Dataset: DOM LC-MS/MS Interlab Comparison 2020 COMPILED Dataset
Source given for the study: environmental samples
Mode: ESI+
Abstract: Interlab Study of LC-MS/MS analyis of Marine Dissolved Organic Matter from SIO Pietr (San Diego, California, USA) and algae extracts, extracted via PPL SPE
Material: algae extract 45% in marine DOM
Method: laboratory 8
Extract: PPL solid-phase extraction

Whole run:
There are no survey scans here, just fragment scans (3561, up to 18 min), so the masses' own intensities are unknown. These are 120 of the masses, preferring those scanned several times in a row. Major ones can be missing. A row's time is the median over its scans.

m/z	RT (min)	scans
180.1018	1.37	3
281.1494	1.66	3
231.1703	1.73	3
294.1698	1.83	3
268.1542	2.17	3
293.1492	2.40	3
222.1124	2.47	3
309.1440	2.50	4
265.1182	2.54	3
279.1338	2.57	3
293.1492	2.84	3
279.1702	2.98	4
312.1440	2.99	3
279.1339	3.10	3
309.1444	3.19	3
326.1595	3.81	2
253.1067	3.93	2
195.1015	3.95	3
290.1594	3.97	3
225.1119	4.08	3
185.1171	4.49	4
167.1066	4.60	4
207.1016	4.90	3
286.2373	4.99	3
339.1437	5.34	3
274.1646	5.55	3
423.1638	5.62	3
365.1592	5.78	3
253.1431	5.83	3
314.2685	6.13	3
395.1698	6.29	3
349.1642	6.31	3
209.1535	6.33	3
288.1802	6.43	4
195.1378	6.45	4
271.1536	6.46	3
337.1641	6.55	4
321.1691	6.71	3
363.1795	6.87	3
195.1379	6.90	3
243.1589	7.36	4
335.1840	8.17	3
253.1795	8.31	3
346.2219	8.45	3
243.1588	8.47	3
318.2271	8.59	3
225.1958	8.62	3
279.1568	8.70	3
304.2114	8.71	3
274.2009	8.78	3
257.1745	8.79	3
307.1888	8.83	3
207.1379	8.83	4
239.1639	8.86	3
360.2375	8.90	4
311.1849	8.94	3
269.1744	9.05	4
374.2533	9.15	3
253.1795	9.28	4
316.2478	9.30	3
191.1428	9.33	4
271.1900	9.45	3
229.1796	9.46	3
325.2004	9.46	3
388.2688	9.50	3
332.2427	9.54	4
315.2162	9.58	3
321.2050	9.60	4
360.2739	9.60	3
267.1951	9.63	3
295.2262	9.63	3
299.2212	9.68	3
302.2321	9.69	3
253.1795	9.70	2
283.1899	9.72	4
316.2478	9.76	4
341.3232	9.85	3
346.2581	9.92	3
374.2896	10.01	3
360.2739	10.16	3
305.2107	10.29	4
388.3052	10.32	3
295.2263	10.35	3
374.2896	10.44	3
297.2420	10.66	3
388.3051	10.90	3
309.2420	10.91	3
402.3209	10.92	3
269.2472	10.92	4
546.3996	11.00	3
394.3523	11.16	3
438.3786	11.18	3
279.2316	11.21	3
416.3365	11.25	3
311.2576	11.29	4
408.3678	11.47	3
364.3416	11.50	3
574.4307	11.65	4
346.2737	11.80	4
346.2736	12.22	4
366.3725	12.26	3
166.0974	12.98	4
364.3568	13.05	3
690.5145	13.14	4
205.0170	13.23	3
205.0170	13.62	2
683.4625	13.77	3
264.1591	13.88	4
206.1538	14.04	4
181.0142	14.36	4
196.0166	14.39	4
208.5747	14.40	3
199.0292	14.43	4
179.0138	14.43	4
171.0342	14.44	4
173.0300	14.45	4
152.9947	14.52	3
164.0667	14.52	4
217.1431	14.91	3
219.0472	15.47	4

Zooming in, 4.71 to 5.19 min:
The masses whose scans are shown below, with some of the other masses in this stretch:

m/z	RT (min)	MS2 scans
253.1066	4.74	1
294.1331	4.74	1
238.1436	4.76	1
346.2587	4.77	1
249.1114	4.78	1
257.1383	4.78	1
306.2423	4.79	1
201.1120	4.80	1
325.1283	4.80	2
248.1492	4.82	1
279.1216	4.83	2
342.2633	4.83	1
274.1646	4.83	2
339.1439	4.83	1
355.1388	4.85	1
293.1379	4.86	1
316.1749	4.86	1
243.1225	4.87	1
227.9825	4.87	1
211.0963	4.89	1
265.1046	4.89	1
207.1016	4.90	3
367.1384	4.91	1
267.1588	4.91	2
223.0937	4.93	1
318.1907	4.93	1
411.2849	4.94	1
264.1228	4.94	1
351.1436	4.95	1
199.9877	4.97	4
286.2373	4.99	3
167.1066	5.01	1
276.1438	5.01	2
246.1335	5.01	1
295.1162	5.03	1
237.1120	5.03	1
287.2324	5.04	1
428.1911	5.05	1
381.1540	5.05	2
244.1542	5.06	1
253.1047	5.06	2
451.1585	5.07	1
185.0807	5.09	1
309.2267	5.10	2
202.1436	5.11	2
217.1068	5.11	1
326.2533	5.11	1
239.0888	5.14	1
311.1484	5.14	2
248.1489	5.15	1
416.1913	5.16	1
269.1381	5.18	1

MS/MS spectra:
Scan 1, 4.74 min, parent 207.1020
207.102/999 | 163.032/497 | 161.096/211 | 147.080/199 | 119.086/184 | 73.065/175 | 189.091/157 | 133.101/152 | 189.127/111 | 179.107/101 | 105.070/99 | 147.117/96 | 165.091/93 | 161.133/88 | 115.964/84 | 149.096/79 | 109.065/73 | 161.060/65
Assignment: Ion formula C12H15O3+; adduct and structure open. Estimated probability 0.92.
Fragment ions: 207.102 C12H15O3+ precursor | 189.091 C12H13O2+ | 179.107 C11H15O2+ | 165.091 C10H13O2+ | 161.096 C11H13O+ | 161.060 C10H9O2+ | 149.096 C10H13O+ | 147.080 C10H11O+ | 133.101 C10H13+ | 119.086 C9H11+ | 109.065 C7H9O+ | 105.070 C8H9+ | 73.065 C4H9O+

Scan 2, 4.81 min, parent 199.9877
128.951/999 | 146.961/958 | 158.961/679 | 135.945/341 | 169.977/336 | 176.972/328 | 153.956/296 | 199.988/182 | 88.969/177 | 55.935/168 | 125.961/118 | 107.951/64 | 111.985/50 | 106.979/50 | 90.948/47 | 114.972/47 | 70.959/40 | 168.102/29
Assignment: Likely inorganic or metal-containing ion. Estimated probability 0.80.

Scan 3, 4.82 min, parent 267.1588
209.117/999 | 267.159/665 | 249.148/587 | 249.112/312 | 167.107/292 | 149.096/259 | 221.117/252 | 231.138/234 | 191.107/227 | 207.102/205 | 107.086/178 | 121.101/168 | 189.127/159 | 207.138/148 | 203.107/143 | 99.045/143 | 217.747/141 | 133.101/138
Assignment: C15H23O4+; most likely C15H22O4 as [M+H]+. No structure assigned. Estimated probability 0.81.
Fragment ions: 267.159 C15H23O4+ precursor | 249.148 C15H21O3+ | 231.138 C15H19O2+ | 221.117 C13H17O3+ | 209.117 C12H17O3+ | 207.138 C13H19O2+ | 207.102 C12H15O3+ | 203.107 C13H15O2+ | 191.107 C12H15O2+ | 189.127 C13H17O+ | 167.107 C10H15O2+ | 149.096 C10H13O+ | 133.101 C10H13+ | 121.101 C9H13+ | 107.086 C8H11+ | 99.045 C5H7O2+
Chance of each structure for C15H22O4 [M+H]+: CC1=COC2OC3(C)CCC4C(C)CCC1C24OO3 (42%) | Deoxyartemisinin, CC1CCC2C(C)C(=O)OC3OC4(C)CCC1C32O4 (4%) | Calamusin B, CC1C2C(=O)C(C(C)(C)O)=CC23OC1(O)CCC3C (3%) | something else (51%)

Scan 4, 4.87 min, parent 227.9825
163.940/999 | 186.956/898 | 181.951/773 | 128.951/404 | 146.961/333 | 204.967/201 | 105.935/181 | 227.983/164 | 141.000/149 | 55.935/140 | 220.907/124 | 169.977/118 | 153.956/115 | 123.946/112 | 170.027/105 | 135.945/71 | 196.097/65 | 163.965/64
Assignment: Likely inorganic or metal-containing ion. Estimated probability 0.80.

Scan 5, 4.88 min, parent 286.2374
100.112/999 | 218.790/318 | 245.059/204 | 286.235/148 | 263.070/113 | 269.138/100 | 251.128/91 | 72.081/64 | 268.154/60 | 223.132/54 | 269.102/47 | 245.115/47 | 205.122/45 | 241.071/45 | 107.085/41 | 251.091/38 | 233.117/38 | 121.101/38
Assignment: C16H32NO3+; most likely C16H31NO3 as [M+H]+. No structure assigned. Estimated probability 0.77.
Fragment ions: 286.235 C16H32NO3+ precursor | 107.085 C8H11+ | 100.112 C6H14N+ | 72.081 C4H10N+

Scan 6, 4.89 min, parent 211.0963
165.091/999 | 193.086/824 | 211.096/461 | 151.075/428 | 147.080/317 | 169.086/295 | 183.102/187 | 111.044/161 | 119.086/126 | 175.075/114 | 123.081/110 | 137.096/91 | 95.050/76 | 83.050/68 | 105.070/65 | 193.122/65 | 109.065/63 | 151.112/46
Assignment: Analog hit: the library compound | CC(C(=O)O)=C1CCC2(C)CCC(=O)C(C)C2C1=O | [M+H]+ | delta -54.0470 | -C4H6. 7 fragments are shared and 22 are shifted. That gives C11H14O4 ([M+H]+). The link is tentative.
Fragment ions: 211.096 C11H15O4+ precursor | 193.086 C11H13O3+ | 183.102 C10H15O3+ | 175.075 C11H11O2+ | 165.091 C10H13O2+ | 151.075 C9H11O2+ | 147.080 C10H11O+ | 137.096 C9H13O+ | 123.081 C8H11O+ | 119.086 C9H11+ | 109.065 C7H9O+ | 105.070 C8H9+ | 95.050 C6H7O+ | 83.050 C5H7O+

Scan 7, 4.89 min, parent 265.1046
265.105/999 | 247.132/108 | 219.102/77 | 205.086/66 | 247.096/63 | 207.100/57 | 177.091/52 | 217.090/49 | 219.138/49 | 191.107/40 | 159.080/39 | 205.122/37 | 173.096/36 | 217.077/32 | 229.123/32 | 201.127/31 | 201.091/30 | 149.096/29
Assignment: Ion formula C12H18NaO5+; adduct and structure open. Another ion of the same compound would help confirm this.

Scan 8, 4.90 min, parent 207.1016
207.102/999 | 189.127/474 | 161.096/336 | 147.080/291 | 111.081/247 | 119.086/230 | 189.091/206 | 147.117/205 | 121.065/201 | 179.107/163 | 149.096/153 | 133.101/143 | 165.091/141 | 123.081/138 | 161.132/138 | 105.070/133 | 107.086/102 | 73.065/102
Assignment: Ion formula C12H15O3+; adduct and structure open. Estimated probability 0.99.
Fragment ions: 207.102 C12H15O3+ precursor | 189.091 C12H13O2+ | 179.107 C11H15O2+ | 165.091 C10H13O2+ | 161.096 C11H13O+ | 149.096 C10H13O+ | 147.080 C10H11O+ | 133.101 C10H13+ | 123.081 C8H11O+ | 121.065 C8H9O+ | 119.086 C9H11+ | 111.081 C7H11O+ | 107.086 C8H11+ | 105.070 C8H9+ | 73.065 C4H9O+

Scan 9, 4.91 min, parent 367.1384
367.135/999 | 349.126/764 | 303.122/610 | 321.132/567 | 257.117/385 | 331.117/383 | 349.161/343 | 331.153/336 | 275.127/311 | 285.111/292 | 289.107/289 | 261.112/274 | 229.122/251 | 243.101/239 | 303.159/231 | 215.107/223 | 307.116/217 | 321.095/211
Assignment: Mass differences fit 2 H2O to 331.117, CH2O2 + H2O to 303.122. No confident formula. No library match.

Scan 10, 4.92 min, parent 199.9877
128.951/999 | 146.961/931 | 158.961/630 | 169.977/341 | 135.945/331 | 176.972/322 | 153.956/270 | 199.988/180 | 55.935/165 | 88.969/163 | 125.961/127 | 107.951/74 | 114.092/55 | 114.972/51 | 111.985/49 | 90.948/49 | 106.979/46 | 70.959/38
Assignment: Likely inorganic or metal-containing ion. Estimated probability 0.80.

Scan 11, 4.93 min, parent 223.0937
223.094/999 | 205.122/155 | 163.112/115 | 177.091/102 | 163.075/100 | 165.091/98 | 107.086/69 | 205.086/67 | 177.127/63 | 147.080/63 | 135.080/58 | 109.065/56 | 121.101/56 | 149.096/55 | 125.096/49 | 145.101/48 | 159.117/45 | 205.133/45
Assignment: C10H16NaO4+; most likely C10H16O4 as [M+Na]+. No structure assigned. Estimated probability 0.84.
Fragment ions: 223.094 C10H16NaO4+ precursor | 165.091 C10H13O2+ | 163.075 C10H11O2+ | 149.096 C10H13O+ | 147.080 C10H11O+ | 135.080 C9H11O+ | 125.096 C8H13O+ | 121.101 C9H13+ | 109.065 C7H9O+ | 107.086 C8H11+
Chance of each structure for C10H16O4 [M+Na]+: Camphoric acid, CC1(C(=O)O)CCC(C(=O)O)C1(C)C (9%) | something else (91%)

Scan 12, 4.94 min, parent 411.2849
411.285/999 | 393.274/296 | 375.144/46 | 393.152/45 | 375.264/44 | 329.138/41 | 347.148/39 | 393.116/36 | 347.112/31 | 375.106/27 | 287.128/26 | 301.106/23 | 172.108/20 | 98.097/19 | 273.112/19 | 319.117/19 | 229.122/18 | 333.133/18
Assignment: Mass differences fit H2O to 393.274, 2 H2O to 375.264. Ranked ion formulas (unconfirmed): C22H39N2O5+ 0.90. If right, neutral C22H38N2O5, [M+H]+. If C22H39N2O5+: assigned ions: 393.274 C22H37N2O4+, 375.264 C22H35N2O3+, 98.097 C6H12N+. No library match.

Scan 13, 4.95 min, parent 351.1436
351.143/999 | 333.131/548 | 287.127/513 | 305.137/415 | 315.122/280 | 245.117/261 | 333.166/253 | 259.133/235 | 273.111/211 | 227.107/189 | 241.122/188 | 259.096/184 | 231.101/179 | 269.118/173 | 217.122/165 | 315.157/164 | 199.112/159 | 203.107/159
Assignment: C18H23O7+; most likely C18H22O7 as [M+H]+. No structure assigned. Estimated probability 0.86.
Fragment ions: 351.143 C18H23O7+ precursor | 287.127 C17H19O4+ | 269.118 C17H17O3+ | 259.133 C16H19O3+ | 245.117 C15H17O3+ | 241.122 C16H17O2+ | 231.101 C14H15O3+ | 227.107 C15H15O2+ | 217.122 C14H17O2+ | 203.107 C13H15O2+ | 199.112 C14H15O+

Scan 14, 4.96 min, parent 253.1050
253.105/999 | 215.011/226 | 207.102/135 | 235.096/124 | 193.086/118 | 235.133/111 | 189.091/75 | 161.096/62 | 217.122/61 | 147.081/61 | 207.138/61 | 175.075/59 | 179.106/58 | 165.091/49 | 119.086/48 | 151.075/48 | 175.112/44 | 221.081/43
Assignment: C11H18NaO5+; most likely C11H18O5 as [M+Na]+. No structure assigned. This scan alone may not settle the call. Estimated probability 0.73.
Fragment ions: 253.105 C11H18NaO5+ precursor | 193.086 C11H13O3+ | 179.106 C11H15O2+ | 175.075 C11H11O2+ | 165.091 C10H13O2+ | 161.096 C11H13O+ | 151.075 C9H11O2+ | 147.081 C10H11O+ | 119.086 C9H11+

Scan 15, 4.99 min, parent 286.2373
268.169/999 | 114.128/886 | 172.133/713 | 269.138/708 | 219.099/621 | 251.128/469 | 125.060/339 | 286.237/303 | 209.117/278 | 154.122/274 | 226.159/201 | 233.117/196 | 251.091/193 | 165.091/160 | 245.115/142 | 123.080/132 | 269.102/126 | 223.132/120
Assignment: Ion formula C16H32NO3+; adduct and structure open. This scan alone may not settle the call.

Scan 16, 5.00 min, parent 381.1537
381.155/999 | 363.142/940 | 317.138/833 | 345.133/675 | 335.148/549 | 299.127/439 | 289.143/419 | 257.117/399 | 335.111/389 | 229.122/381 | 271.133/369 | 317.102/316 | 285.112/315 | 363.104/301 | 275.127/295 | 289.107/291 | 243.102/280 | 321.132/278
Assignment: C19H25O8+; most likely C19H24O8 as [M+H]+. No structure assigned. Estimated probability 0.86.
Fragment ions: 381.155 C19H25O8+ precursor | 317.102 C17H17O6+ | 289.107 C16H17O5+ | 285.112 C17H17O4+ | 275.127 C16H19O4+ | 271.133 C17H19O3+ | 257.117 C16H17O3+ | 243.102 C15H15O3+ | 229.122 C15H17O2+

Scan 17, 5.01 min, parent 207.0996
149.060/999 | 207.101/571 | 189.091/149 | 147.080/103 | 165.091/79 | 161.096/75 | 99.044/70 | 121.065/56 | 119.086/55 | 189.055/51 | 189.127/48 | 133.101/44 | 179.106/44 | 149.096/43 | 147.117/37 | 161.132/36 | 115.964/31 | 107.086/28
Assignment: By mass alone: 147.080 C10H11O+, 99.044 C5H7O2+. No confident formula. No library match.

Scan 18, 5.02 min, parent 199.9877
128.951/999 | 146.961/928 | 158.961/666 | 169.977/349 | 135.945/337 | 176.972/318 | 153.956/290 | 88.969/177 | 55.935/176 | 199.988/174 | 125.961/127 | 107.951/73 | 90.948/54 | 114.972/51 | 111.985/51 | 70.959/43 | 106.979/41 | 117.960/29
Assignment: Likely inorganic or metal-containing ion. Estimated probability 0.80.

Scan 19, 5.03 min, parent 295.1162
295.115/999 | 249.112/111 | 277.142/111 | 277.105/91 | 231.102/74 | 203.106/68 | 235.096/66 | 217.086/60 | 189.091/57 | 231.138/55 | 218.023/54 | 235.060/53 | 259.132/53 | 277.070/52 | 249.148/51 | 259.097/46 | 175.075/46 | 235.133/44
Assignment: Mass differences fit H2O to 277.105, CH2O2 to 249.112, C2H4O2 to 235.096, CH2O2 + H2O to 231.102. No confident formula. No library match.

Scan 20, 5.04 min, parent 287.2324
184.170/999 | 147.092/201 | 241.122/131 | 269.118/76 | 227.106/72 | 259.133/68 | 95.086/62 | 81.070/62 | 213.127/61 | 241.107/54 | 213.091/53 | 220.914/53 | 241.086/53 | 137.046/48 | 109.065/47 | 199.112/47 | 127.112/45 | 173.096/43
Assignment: By mass alone: 95.086 C7H11+, 81.070 C6H9+. Ranked ion formulas (unconfirmed): C15H31N2O3+ 0.35. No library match.

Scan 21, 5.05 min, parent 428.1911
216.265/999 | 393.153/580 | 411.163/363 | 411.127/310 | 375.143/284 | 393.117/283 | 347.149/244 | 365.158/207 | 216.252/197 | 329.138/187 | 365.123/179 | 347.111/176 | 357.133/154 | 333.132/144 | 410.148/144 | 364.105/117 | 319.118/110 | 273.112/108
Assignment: C20H30NO9+; most likely C20H26O9 as [M+NH4]+. No structure assigned.

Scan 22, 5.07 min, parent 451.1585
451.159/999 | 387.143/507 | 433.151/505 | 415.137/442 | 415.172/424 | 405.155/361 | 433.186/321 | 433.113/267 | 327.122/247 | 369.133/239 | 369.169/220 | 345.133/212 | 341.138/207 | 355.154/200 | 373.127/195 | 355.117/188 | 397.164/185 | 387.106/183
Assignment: Best ion formula, uncertain: C22H27O10+. This scan alone may not settle the call.

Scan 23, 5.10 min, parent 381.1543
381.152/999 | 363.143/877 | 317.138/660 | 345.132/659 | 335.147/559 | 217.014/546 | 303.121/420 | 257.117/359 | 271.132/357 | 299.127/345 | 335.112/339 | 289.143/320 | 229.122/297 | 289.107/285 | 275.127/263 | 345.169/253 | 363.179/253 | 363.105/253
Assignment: No confident formula. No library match.

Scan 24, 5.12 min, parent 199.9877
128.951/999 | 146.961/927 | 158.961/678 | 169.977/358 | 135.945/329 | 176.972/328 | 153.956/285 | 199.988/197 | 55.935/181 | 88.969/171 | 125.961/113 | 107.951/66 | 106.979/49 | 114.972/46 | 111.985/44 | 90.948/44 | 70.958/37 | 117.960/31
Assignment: Likely inorganic or metal-containing ion. Estimated probability 0.80.

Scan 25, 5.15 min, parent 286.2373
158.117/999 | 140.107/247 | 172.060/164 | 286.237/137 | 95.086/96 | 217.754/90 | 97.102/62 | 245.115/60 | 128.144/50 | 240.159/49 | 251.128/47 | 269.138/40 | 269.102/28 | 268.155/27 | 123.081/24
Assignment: Ion formula C16H32NO3+; adduct and structure open. This scan alone may not settle the call. Estimated probability 0.96.
Fragment ions: 286.237 C16H32NO3+ precursor | 158.117 C8H16NO2+ | 140.107 C8H14NO+ | 128.144 C8H18N+ | 97.102 C7H13+ | 95.086 C7H11+

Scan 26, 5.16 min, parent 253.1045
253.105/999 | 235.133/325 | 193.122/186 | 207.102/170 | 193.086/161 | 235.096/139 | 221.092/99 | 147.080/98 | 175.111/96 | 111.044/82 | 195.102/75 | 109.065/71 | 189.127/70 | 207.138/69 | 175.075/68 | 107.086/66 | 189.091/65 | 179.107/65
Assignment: C11H18NaO5+; most likely C11H18O5 as [M+Na]+. No structure assigned. This scan alone may not settle the call. Estimated probability 0.77.
Fragment ions: 253.105 C11H18NaO5+ precursor | 195.102 C11H15O3+ | 193.086 C11H13O3+ | 179.107 C11H15O2+ | 175.075 C11H11O2+ | 147.080 C10H11O+ | 111.044 C6H7O2+ | 109.065 C7H9O+ | 107.086 C8H11+

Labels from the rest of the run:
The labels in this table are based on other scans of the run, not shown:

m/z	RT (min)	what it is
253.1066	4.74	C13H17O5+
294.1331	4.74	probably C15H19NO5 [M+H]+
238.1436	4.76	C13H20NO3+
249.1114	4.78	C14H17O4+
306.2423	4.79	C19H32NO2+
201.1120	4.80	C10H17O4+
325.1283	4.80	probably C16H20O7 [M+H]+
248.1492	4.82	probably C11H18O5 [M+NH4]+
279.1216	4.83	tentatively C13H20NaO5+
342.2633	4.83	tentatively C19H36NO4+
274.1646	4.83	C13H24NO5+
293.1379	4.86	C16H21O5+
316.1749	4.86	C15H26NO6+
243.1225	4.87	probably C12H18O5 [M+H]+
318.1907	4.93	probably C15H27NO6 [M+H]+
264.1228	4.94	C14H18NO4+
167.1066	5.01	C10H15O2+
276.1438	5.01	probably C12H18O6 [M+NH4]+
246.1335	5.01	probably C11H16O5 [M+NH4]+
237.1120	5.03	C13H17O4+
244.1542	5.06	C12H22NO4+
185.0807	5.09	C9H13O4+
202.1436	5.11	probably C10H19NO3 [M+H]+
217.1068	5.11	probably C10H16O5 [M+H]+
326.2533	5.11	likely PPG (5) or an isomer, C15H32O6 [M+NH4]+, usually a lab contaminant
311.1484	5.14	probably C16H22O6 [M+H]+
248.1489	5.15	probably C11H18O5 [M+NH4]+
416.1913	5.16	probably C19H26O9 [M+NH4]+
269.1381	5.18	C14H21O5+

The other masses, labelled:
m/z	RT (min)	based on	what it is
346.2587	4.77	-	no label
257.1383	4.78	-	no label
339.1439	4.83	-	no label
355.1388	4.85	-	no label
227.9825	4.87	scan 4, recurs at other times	probably an inorganic or metal-containing ion (perhaps background, or a peak's tail)
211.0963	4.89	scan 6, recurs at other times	probably C11H14O4 [M+H]+ (perhaps background, or a peak's tail)
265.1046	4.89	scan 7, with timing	probably [M+Na]+ of the molecule that gives 243.1225 (C12H18O5)
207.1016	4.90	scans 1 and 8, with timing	probably [M+H-2H2O]+ of the molecule that gives 243.1225 (C12H18O5)
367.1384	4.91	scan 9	no label
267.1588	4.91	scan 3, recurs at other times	probably C15H22O4 [M+H]+ (perhaps background, or a peak's tail)
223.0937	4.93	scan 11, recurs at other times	probably C10H16O4 [M+Na]+ (perhaps background, or a peak's tail)
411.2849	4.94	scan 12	no label
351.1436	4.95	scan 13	probably C18H22O7 [M+H]+
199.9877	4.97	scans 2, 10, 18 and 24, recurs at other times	probably an inorganic or metal-containing ion (perhaps background, or a peak's tail)
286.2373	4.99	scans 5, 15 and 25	probably C16H31NO3 [M+H]+
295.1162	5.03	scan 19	no label
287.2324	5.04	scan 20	no label
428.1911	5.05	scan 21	probably C20H26O9 [M+NH4]+
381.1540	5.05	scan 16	probably C19H24O8 [M+H]+
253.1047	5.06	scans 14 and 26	probably C11H18O5 [M+Na]+
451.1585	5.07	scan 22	tentatively C22H27O10+
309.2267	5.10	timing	probably [M+H]+ of the molecule that gives 326.2533 (likely PPG (5) or an isomer), usually a lab contaminant
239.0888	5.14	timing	probably [M+Na]+ of the molecule that gives 217.1068 (C10H16O5)

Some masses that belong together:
- At 4.87 min, 3 masses probably come from one molecule, C12H18O5: 243.1225 [M+H]+, 265.1046 [M+Na]+ and 207.1016 [M+H-2H2O]+.
- At 5.11 min, 2 masses probably come from one molecule, C10H16O5: 217.1068 [M+H]+ and 239.0888 [M+Na]+.
- At 5.11 min, 2 masses probably come from one molecule, likely PPG (5) or an isomer (C15H32O6), usually a lab contaminant: 326.2533 [M+NH4]+ and 309.2267 [M+H]+.